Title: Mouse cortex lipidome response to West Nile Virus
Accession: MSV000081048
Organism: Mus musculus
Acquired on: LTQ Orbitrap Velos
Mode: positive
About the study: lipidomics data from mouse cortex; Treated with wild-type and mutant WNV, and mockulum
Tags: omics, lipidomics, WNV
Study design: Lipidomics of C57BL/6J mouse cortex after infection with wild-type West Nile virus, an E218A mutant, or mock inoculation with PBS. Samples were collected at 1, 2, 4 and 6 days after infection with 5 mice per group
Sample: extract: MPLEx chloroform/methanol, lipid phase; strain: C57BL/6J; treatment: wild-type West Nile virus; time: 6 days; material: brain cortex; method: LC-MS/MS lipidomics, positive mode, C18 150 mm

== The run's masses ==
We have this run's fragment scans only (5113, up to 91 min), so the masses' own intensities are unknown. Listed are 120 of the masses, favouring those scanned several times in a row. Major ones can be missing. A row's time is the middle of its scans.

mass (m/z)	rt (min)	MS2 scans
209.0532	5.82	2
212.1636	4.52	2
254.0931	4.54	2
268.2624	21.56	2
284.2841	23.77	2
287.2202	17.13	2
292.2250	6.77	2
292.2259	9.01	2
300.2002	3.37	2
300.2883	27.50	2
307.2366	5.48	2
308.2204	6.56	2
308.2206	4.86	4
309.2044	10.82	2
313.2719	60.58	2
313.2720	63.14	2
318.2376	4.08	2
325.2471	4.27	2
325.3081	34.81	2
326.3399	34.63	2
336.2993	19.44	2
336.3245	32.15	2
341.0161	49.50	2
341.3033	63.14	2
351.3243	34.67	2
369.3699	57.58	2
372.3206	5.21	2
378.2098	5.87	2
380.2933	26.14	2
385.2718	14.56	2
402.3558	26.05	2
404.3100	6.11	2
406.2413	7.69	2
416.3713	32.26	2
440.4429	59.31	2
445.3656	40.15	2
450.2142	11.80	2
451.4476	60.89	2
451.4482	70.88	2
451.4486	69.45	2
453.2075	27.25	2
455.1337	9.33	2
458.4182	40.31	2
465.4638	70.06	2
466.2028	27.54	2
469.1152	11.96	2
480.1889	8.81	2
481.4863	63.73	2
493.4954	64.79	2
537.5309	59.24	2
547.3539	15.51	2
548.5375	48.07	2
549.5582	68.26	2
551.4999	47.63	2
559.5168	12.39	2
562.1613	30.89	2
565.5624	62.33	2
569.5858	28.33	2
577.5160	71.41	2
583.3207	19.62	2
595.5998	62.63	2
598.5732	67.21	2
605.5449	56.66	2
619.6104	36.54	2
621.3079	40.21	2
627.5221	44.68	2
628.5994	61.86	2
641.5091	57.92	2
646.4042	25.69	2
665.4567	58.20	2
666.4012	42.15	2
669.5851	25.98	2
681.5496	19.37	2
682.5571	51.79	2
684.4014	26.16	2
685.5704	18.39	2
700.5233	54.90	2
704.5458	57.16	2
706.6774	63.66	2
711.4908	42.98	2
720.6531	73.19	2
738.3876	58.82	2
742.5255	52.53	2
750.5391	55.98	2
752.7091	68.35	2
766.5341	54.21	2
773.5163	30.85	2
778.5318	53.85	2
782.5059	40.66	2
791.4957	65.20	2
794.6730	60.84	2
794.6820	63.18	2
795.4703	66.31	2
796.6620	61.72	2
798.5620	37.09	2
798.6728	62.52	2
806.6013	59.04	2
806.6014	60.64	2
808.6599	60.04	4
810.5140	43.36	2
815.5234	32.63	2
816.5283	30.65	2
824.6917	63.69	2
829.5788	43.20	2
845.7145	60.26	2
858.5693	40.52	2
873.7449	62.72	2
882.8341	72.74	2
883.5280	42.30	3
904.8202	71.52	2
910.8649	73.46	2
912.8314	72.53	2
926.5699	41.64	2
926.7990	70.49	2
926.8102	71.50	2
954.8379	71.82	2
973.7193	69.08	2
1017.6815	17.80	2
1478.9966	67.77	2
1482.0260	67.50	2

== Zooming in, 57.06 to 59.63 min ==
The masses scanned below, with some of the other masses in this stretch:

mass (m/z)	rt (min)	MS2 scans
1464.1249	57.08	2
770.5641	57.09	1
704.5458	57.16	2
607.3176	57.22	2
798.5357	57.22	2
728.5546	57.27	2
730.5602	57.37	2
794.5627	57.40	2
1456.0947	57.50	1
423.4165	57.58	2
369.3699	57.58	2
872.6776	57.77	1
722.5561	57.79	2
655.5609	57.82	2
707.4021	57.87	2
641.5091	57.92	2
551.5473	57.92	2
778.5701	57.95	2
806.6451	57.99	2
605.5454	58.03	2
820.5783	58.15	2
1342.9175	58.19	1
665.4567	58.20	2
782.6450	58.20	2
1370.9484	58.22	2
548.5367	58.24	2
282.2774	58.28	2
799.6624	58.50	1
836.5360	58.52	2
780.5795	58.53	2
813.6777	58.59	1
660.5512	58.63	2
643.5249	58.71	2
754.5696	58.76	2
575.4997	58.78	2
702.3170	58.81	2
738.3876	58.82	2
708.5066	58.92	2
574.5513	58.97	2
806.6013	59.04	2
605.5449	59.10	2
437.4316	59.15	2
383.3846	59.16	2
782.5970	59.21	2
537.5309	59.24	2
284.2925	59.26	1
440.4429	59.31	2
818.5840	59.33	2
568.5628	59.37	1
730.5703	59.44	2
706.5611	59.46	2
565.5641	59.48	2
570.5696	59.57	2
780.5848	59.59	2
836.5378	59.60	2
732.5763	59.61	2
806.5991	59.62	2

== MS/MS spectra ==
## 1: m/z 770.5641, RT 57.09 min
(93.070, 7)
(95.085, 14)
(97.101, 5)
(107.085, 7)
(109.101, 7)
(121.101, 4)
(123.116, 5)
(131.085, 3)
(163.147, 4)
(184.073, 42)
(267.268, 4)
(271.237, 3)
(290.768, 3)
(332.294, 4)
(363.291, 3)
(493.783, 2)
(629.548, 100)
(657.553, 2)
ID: Ion formula C43H81NO8P+; adduct and structure open. (p = 1.00). Likely class: Glycerophospholipids.
Annotated peaks: m/z 93.070 C7H9+; m/z 95.085 C7H11+; m/z 97.101 C7H13+; m/z 107.085 C8H11+; m/z 109.101 C8H13+; m/z 123.116 C9H15+; m/z 184.073 C5H15NO4P+; m/z 267.268 C18H35O+; m/z 332.294 C22H38NO+; m/z 629.548 C41H73O4+

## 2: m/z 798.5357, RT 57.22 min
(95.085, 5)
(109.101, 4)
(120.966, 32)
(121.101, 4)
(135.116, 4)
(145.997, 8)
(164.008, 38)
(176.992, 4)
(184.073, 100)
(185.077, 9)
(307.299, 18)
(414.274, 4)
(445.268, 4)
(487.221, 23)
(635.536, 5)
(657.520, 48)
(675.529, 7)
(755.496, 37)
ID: Ion formula C45H78NNaO7P+; adduct and structure open. (p = 0.92). Likely class: Glycerophospholipids.
Annotated peaks: m/z 95.085 C7H11+; m/z 121.101 C9H13+; m/z 145.997 C2H6NNaO3P+; m/z 164.008 C2H8NNaO4P+; m/z 176.992 C3H7NaO5P+; m/z 307.299 C21H39O+; m/z 414.274 C20H42NNaO4P+; m/z 487.221 C25H37NaO6P+; m/z 657.520 C43H70NaO3+; m/z 755.496 C43H73NaO7P+ loss of C2H5N

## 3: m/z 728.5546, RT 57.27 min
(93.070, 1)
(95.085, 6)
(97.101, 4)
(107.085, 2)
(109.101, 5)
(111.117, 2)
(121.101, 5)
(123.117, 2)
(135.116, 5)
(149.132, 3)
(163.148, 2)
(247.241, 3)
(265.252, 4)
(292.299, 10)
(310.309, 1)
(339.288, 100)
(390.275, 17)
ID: C41H79NO7P+; most likely C41H78NO7P as [M+H]+. No structure assigned. (p = 0.93). Likely class: Glycerophospholipids.
Annotated peaks: m/z 95.085 C7H11+; m/z 109.101 C8H13+; m/z 121.101 C9H13+; m/z 135.116 C10H15+; m/z 265.252 C18H33O+; m/z 292.299 C20H38N+; m/z 339.288 C21H39O3+; m/z 390.275 C20H41NO4P+

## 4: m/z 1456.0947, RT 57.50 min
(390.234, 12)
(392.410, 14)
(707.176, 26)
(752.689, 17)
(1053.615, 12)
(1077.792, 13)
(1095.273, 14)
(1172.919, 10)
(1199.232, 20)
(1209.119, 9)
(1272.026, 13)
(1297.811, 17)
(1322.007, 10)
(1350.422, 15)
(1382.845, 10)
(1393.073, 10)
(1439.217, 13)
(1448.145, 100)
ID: Tentative composition C82H157N2O14P2+. This ion alone may not settle the call. Much of the strong signal is not assigned to this ion.

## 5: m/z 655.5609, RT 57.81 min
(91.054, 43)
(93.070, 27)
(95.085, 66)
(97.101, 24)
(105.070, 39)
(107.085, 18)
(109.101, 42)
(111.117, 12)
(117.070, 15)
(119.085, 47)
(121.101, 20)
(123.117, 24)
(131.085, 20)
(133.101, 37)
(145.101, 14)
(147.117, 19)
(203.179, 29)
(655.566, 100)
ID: C43H75O4+; most likely C43H76O5 as [M+H-H2O]+. No structure assigned. (p = 0.97). Likely class: Glycerolipids.
Annotated peaks: m/z 91.054 C7H7+; m/z 93.070 C7H9+; m/z 95.085 C7H11+; m/z 97.101 C7H13+; m/z 105.070 C8H9+; m/z 107.085 C8H11+; m/z 109.101 C8H13+; m/z 111.117 C8H15+; m/z 117.070 C9H9+; m/z 119.085 C9H11+; m/z 121.101 C9H13+; m/z 123.117 C9H15+; m/z 131.085 C10H11+; m/z 133.101 C10H13+; m/z 145.101 C11H13+; m/z 147.117 C11H15+; m/z 203.179 C15H23+; m/z 655.566 C43H75O4+ (precursor)

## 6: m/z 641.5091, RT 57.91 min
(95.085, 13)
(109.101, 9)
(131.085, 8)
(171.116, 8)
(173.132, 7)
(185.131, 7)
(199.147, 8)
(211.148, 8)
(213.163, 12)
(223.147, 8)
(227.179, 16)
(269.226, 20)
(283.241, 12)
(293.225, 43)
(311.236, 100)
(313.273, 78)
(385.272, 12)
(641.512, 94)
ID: Tentative composition C41H69O5+.
Annotated peaks: m/z 95.085 C7H11+; m/z 109.101 C8H13+; m/z 131.085 C10H11+; m/z 171.116 C13H15+; m/z 173.132 C13H17+; m/z 185.131 C14H17+; m/z 199.147 C15H19+; m/z 211.148 C16H19+; m/z 213.163 C16H21+; m/z 223.147 C17H19+; m/z 227.179 C17H23+; m/z 269.226 C20H29+; m/z 283.241 C21H31+; m/z 293.225 C22H29+; m/z 311.236 C22H31O+; m/z 313.273 C19H37O3+; m/z 385.272 C25H37O3+; m/z 641.512 C41H69O5+ (precursor)

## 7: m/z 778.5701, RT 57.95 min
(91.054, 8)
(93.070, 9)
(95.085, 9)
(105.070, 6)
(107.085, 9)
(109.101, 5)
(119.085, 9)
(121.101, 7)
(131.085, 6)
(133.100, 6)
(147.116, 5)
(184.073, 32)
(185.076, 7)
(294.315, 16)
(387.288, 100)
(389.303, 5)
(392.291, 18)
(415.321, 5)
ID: Ion formula C45H81NO7P+; adduct and structure open. (p = 1.00). Likely class: Glycerophospholipids.
Annotated peaks: m/z 91.054 C7H7+; m/z 93.070 C7H9+; m/z 95.085 C7H11+; m/z 105.070 C8H9+; m/z 107.085 C8H11+; m/z 109.101 C8H13+; m/z 119.085 C9H11+; m/z 121.101 C9H13+; m/z 131.085 C10H11+; m/z 133.100 C10H13+; m/z 147.116 C11H15+; m/z 184.073 C5H15NO4P+; m/z 294.315 C20H40N+; m/z 387.288 C25H39O3+; m/z 389.303 C25H41O3+; m/z 392.291 C20H43NO4P+; m/z 415.321 C27H43O3+

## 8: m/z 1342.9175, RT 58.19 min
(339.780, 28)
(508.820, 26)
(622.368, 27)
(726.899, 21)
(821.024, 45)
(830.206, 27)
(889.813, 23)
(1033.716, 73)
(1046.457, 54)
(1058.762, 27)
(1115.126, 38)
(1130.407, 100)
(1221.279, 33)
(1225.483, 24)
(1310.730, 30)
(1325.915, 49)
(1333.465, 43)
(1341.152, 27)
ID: Tentative composition C84H130NO8P2+. This ion alone may not settle the call. Much of the strong signal is not assigned to this ion.

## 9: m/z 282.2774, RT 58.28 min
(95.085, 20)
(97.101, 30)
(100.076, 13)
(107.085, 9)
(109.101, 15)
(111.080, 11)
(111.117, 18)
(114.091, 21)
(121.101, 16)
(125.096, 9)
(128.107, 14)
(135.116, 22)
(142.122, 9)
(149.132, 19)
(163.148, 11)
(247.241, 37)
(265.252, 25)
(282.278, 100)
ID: Ion formula C18H36NO+; adduct and structure open. (p = 1.00). Likely class: Fatty Acyls.
Annotated peaks: m/z 95.085 C7H11+; m/z 97.101 C7H13+; m/z 100.076 C5H10NO+; m/z 107.085 C8H11+; m/z 109.101 C8H13+; m/z 111.080 C7H11O+; m/z 111.117 C8H15+; m/z 114.091 C6H12NO+; m/z 121.101 C9H13+; m/z 125.096 C8H13O+; m/z 128.107 C7H14NO+; m/z 135.116 C10H15+; m/z 142.122 C8H16NO+; m/z 149.132 C11H17+; m/z 247.241 C18H31+ loss of H2O + NH3; m/z 265.252 C18H33O+ loss of NH3; m/z 282.278 C18H36NO+ (precursor)

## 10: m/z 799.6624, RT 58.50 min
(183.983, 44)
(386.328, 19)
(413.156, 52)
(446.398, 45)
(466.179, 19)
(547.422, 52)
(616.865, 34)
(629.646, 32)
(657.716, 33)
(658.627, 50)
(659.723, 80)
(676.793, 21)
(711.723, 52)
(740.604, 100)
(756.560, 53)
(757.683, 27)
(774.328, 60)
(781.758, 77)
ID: Ion formula C46H92N2O6P+; adduct and structure open. This scan alone may not settle the call.

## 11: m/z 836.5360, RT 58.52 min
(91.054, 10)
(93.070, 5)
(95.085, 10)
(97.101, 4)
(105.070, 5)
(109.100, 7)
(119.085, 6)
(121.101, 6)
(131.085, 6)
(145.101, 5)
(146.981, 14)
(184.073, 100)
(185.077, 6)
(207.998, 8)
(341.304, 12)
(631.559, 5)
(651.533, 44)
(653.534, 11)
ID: Lipid PS 40:6 (C46H78NO10P, [M+H]+); chains and positions are not fixed. (p = 0.95).
Annotated peaks: m/z 91.054 C7H7+; m/z 93.070 C7H9+; m/z 95.085 C7H11+; m/z 97.101 C7H13+; m/z 105.070 C8H9+; m/z 109.100 C8H13+; m/z 119.085 C9H11+; m/z 121.101 C9H13+; m/z 131.085 C10H11+; m/z 145.101 C11H13+; m/z 184.073 C5H15NO4P+; m/z 341.304 C21H41O3+; m/z 653.534 C39H73O7+

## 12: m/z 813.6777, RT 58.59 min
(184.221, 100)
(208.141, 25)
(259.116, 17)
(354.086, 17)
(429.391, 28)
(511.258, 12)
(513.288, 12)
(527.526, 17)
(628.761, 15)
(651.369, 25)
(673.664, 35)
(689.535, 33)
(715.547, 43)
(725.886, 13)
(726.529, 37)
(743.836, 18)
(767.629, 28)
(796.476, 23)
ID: Tentative composition C47H94N2O6P+. This ion alone may not settle the call.

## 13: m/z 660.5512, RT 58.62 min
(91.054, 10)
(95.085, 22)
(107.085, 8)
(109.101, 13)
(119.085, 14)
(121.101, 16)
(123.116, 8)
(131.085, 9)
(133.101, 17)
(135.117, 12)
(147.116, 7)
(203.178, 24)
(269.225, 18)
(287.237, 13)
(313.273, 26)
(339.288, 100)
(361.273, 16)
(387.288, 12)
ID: Tentative composition C41H74NO5+.
Annotated peaks: m/z 91.054 C7H7+; m/z 95.085 C7H11+; m/z 107.085 C8H11+; m/z 109.101 C8H13+; m/z 119.085 C9H11+; m/z 121.101 C9H13+; m/z 123.116 C9H15+; m/z 131.085 C10H11+; m/z 133.101 C10H13+; m/z 135.117 C10H15+; m/z 147.116 C11H15+; m/z 203.178 C15H23+; m/z 269.225 C20H29+; m/z 287.237 C20H31O+; m/z 313.273 C19H37O3+; m/z 339.288 C21H39O3+; m/z 361.273 C23H37O3+; m/z 387.288 C25H39O3+

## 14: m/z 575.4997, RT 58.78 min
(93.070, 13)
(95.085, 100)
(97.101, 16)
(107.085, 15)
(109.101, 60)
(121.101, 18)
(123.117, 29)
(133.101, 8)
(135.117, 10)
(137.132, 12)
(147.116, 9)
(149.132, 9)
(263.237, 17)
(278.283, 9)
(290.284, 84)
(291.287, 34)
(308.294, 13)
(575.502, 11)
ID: C37H67O4+; most likely C37H68O5 as [M+H-H2O]+. No structure assigned. (p = 0.91). Likely class: Glycerolipids.
Annotated peaks: m/z 93.070 C7H9+; m/z 95.085 C7H11+; m/z 97.101 C7H13+; m/z 107.085 C8H11+; m/z 109.101 C8H13+; m/z 121.101 C9H13+; m/z 123.117 C9H15+; m/z 133.101 C10H13+; m/z 135.117 C10H15+; m/z 137.132 C10H17+; m/z 147.116 C11H15+; m/z 149.132 C11H17+; m/z 263.237 C18H31O+; m/z 575.502 C37H67O4+ (precursor)

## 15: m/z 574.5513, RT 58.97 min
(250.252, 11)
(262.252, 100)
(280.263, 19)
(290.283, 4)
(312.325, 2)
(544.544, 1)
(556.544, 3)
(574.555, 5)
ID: Ion formula C38H72NO2+; adduct and structure open. (p = 1.00). Likely class: Fatty Acyls.
Annotated peaks: m/z 250.252 C17H32N+; m/z 262.252 C18H32N+; m/z 280.263 C18H34NO+; m/z 574.555 C38H72NO2+ (precursor)

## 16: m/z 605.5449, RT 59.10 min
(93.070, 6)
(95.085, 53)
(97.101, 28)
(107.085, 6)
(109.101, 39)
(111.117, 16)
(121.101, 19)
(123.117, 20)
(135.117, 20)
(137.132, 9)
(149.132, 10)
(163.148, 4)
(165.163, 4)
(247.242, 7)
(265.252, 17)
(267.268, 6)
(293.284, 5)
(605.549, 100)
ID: C39H73O4+; most likely C39H74O5 as [M+H-H2O]+. No structure assigned. (p = 0.95). Likely class: Glycerolipids.
Annotated peaks: m/z 93.070 C7H9+; m/z 95.085 C7H11+; m/z 97.101 C7H13+; m/z 107.085 C8H11+; m/z 109.101 C8H13+; m/z 111.117 C8H15+; m/z 121.101 C9H13+; m/z 123.117 C9H15+; m/z 135.117 C10H15+; m/z 137.132 C10H17+; m/z 149.132 C11H17+; m/z 163.148 C12H19+; m/z 165.163 C12H21+; m/z 247.242 C18H31+; m/z 265.252 C18H33O+; m/z 267.268 C18H35O+; m/z 293.284 C20H37O+; m/z 605.549 C39H73O4+ (precursor)

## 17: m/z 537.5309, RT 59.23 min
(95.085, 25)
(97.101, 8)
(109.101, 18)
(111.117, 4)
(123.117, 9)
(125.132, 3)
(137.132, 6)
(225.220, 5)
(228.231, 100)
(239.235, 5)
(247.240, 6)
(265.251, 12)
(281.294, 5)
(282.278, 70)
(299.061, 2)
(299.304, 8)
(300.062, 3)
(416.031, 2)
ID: C34H69N2O2+; most likely C34H68N2O2 as [M+H]+. No structure assigned. (p = 0.96). Likely class: Fatty Acyls.
Annotated peaks: m/z 95.085 C7H11+; m/z 97.101 C7H13+; m/z 109.101 C8H13+; m/z 111.117 C8H15+; m/z 123.117 C9H15+; m/z 137.132 C10H17+; m/z 225.220 C15H29O+; m/z 228.231 C14H30NO+; m/z 247.240 C18H31+; m/z 265.251 C18H33O+; m/z 281.294 C18H37N2+; m/z 282.278 C18H36NO+; m/z 299.304 C18H39N2O+

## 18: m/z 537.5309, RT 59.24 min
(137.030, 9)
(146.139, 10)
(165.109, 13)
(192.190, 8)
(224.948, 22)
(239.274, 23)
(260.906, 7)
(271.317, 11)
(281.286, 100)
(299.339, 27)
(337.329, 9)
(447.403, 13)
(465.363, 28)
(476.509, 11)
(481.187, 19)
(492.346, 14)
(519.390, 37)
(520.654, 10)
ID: Ion formula C34H69N2O2+; adduct and structure open. This scan alone may not settle the call.

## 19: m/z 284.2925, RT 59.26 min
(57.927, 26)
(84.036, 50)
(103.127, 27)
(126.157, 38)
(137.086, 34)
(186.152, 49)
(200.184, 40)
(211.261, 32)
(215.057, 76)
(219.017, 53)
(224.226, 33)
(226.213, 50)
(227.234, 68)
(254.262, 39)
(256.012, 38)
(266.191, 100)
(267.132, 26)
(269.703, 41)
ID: Tentative composition C18H38NO+. This scan alone may not settle the call.

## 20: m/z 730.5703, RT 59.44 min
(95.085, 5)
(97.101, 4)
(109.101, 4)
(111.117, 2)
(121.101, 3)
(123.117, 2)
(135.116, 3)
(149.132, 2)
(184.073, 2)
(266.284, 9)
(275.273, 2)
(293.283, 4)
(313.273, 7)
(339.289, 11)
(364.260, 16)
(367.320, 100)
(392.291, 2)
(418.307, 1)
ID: Ion formula C41H81NO7P+; adduct and structure open. (p = 0.99). Likely class: Glycerophospholipids.
Annotated peaks: m/z 95.085 C7H11+; m/z 266.284 C18H36N+; m/z 293.283 C20H37O+; m/z 313.273 C19H37O3+; m/z 339.289 C21H39O3+; m/z 364.260 C18H39NO4P+; m/z 367.320 C23H43O3+

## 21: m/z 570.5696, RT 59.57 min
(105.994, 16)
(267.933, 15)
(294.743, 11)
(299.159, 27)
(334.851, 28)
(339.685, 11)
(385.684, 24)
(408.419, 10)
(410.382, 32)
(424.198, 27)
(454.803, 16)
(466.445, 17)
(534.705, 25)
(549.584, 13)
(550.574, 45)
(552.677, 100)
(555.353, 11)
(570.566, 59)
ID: Tentative composition C36H74NO3+. What was isolated is the M+2 isotope of that ion.

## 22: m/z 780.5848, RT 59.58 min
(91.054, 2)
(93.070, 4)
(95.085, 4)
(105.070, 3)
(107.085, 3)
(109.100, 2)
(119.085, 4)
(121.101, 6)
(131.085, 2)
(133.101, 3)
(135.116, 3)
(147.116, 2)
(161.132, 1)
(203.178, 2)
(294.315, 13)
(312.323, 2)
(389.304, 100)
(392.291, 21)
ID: Ion formula C45H83NO7P+; adduct and structure open. (p = 1.00). Likely class: Glycerophospholipids.
Annotated peaks: m/z 95.085 C7H11+; m/z 121.101 C9H13+; m/z 294.315 C20H40N+; m/z 389.304 C25H41O3+; m/z 392.291 C20H43NO4P+

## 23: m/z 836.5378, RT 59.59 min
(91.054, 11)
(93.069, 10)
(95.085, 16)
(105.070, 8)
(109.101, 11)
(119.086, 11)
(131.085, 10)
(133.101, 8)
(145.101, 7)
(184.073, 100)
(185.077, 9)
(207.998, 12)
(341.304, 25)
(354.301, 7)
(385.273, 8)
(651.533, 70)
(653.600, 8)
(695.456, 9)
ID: phosphatidylserine; PS 40:6; C46H78NO10P; [M+H]+.
Annotated peaks: m/z 91.054 C7H7+; m/z 93.069 C7H9+; m/z 95.085 C7H11+; m/z 105.070 C8H9+; m/z 109.101 C8H13+; m/z 119.086 C9H11+; m/z 131.085 C10H11+; m/z 133.101 C10H13+; m/z 145.101 C11H13+; m/z 341.304 C21H41O3+; m/z 354.301 C21H40NO3+; m/z 385.273 C25H37O3+

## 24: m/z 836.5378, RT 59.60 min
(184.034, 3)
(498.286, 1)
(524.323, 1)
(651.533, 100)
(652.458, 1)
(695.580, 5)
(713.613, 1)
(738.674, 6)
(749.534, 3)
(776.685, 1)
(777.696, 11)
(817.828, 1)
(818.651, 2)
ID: phosphatidylserine; PS 40:6; C46H78NO10P; [M+H]+. Only the total of carbons and double bonds is known.

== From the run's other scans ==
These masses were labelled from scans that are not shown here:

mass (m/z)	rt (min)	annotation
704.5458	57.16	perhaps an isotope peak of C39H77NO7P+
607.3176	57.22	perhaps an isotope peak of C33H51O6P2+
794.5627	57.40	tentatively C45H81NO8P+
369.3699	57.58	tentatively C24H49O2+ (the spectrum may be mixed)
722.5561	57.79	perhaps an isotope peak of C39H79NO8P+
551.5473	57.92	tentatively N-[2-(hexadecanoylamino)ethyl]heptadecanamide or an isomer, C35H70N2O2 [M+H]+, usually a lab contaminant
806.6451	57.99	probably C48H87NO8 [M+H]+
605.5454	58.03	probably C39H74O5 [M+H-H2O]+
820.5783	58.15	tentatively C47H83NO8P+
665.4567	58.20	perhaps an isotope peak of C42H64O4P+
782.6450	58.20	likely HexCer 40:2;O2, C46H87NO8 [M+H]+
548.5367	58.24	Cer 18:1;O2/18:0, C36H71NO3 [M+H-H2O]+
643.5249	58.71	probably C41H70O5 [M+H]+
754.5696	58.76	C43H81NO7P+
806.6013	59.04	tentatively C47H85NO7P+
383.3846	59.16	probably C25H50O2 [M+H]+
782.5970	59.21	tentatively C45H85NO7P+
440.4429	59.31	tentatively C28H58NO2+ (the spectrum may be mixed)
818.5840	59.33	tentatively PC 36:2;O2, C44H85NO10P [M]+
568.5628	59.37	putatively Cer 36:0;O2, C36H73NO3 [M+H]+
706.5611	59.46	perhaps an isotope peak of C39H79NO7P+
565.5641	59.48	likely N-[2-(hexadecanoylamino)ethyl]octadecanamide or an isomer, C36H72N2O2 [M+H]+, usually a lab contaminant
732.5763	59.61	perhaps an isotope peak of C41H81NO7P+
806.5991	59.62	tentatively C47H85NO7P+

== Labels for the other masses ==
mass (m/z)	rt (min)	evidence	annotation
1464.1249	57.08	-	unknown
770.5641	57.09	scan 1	C43H81NO8P+
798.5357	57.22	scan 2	C45H78NNaO7P+
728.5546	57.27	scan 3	probably C41H78NO7P [M+H]+
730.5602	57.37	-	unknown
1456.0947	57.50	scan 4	tentatively C82H157N2O14P2+ (the spectrum may be mixed)
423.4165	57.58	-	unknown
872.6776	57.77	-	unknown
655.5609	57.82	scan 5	probably C43H76O5 [M+H-H2O]+
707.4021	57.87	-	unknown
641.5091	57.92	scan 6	tentatively C41H69O5+
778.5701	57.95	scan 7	C45H81NO7P+
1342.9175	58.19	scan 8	tentatively C84H130NO8P2+ (the spectrum may be mixed)
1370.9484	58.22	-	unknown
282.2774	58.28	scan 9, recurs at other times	C18H36NO+ (perhaps background, or a peak's tail)
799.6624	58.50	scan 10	probably C46H92N2O6P+
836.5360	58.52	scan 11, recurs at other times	PS 40:6, C46H78NO10P [M+H]+ (perhaps background, or a peak's tail)
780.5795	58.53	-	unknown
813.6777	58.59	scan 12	tentatively C47H94N2O6P+
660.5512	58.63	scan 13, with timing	probably [M+NH4]+ of the molecule that gives 643.5249 (C41H70O5)
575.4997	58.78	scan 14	probably C37H68O5 [M+H-H2O]+
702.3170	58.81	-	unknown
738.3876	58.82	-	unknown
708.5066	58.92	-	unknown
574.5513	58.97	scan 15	C38H72NO2+
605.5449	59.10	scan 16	probably C39H74O5 [M+H-H2O]+
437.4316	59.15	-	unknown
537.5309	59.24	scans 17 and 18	probably C34H68N2O2 [M+H]+
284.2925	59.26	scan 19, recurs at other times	tentatively C18H38NO+ (perhaps background, or a peak's tail)
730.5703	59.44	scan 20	C41H81NO7P+
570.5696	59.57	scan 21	perhaps an isotope peak of C36H74NO3+
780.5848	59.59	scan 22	C45H83NO7P+
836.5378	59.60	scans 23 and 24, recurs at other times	PS 40:6, C46H78NO10P [M+H]+ (perhaps background, or a peak's tail)

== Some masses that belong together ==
- At 58.71 min, 2 masses probably come from one molecule, C41H70O5: 643.5249 [M+H]+ and 660.5512 [M+NH4]+.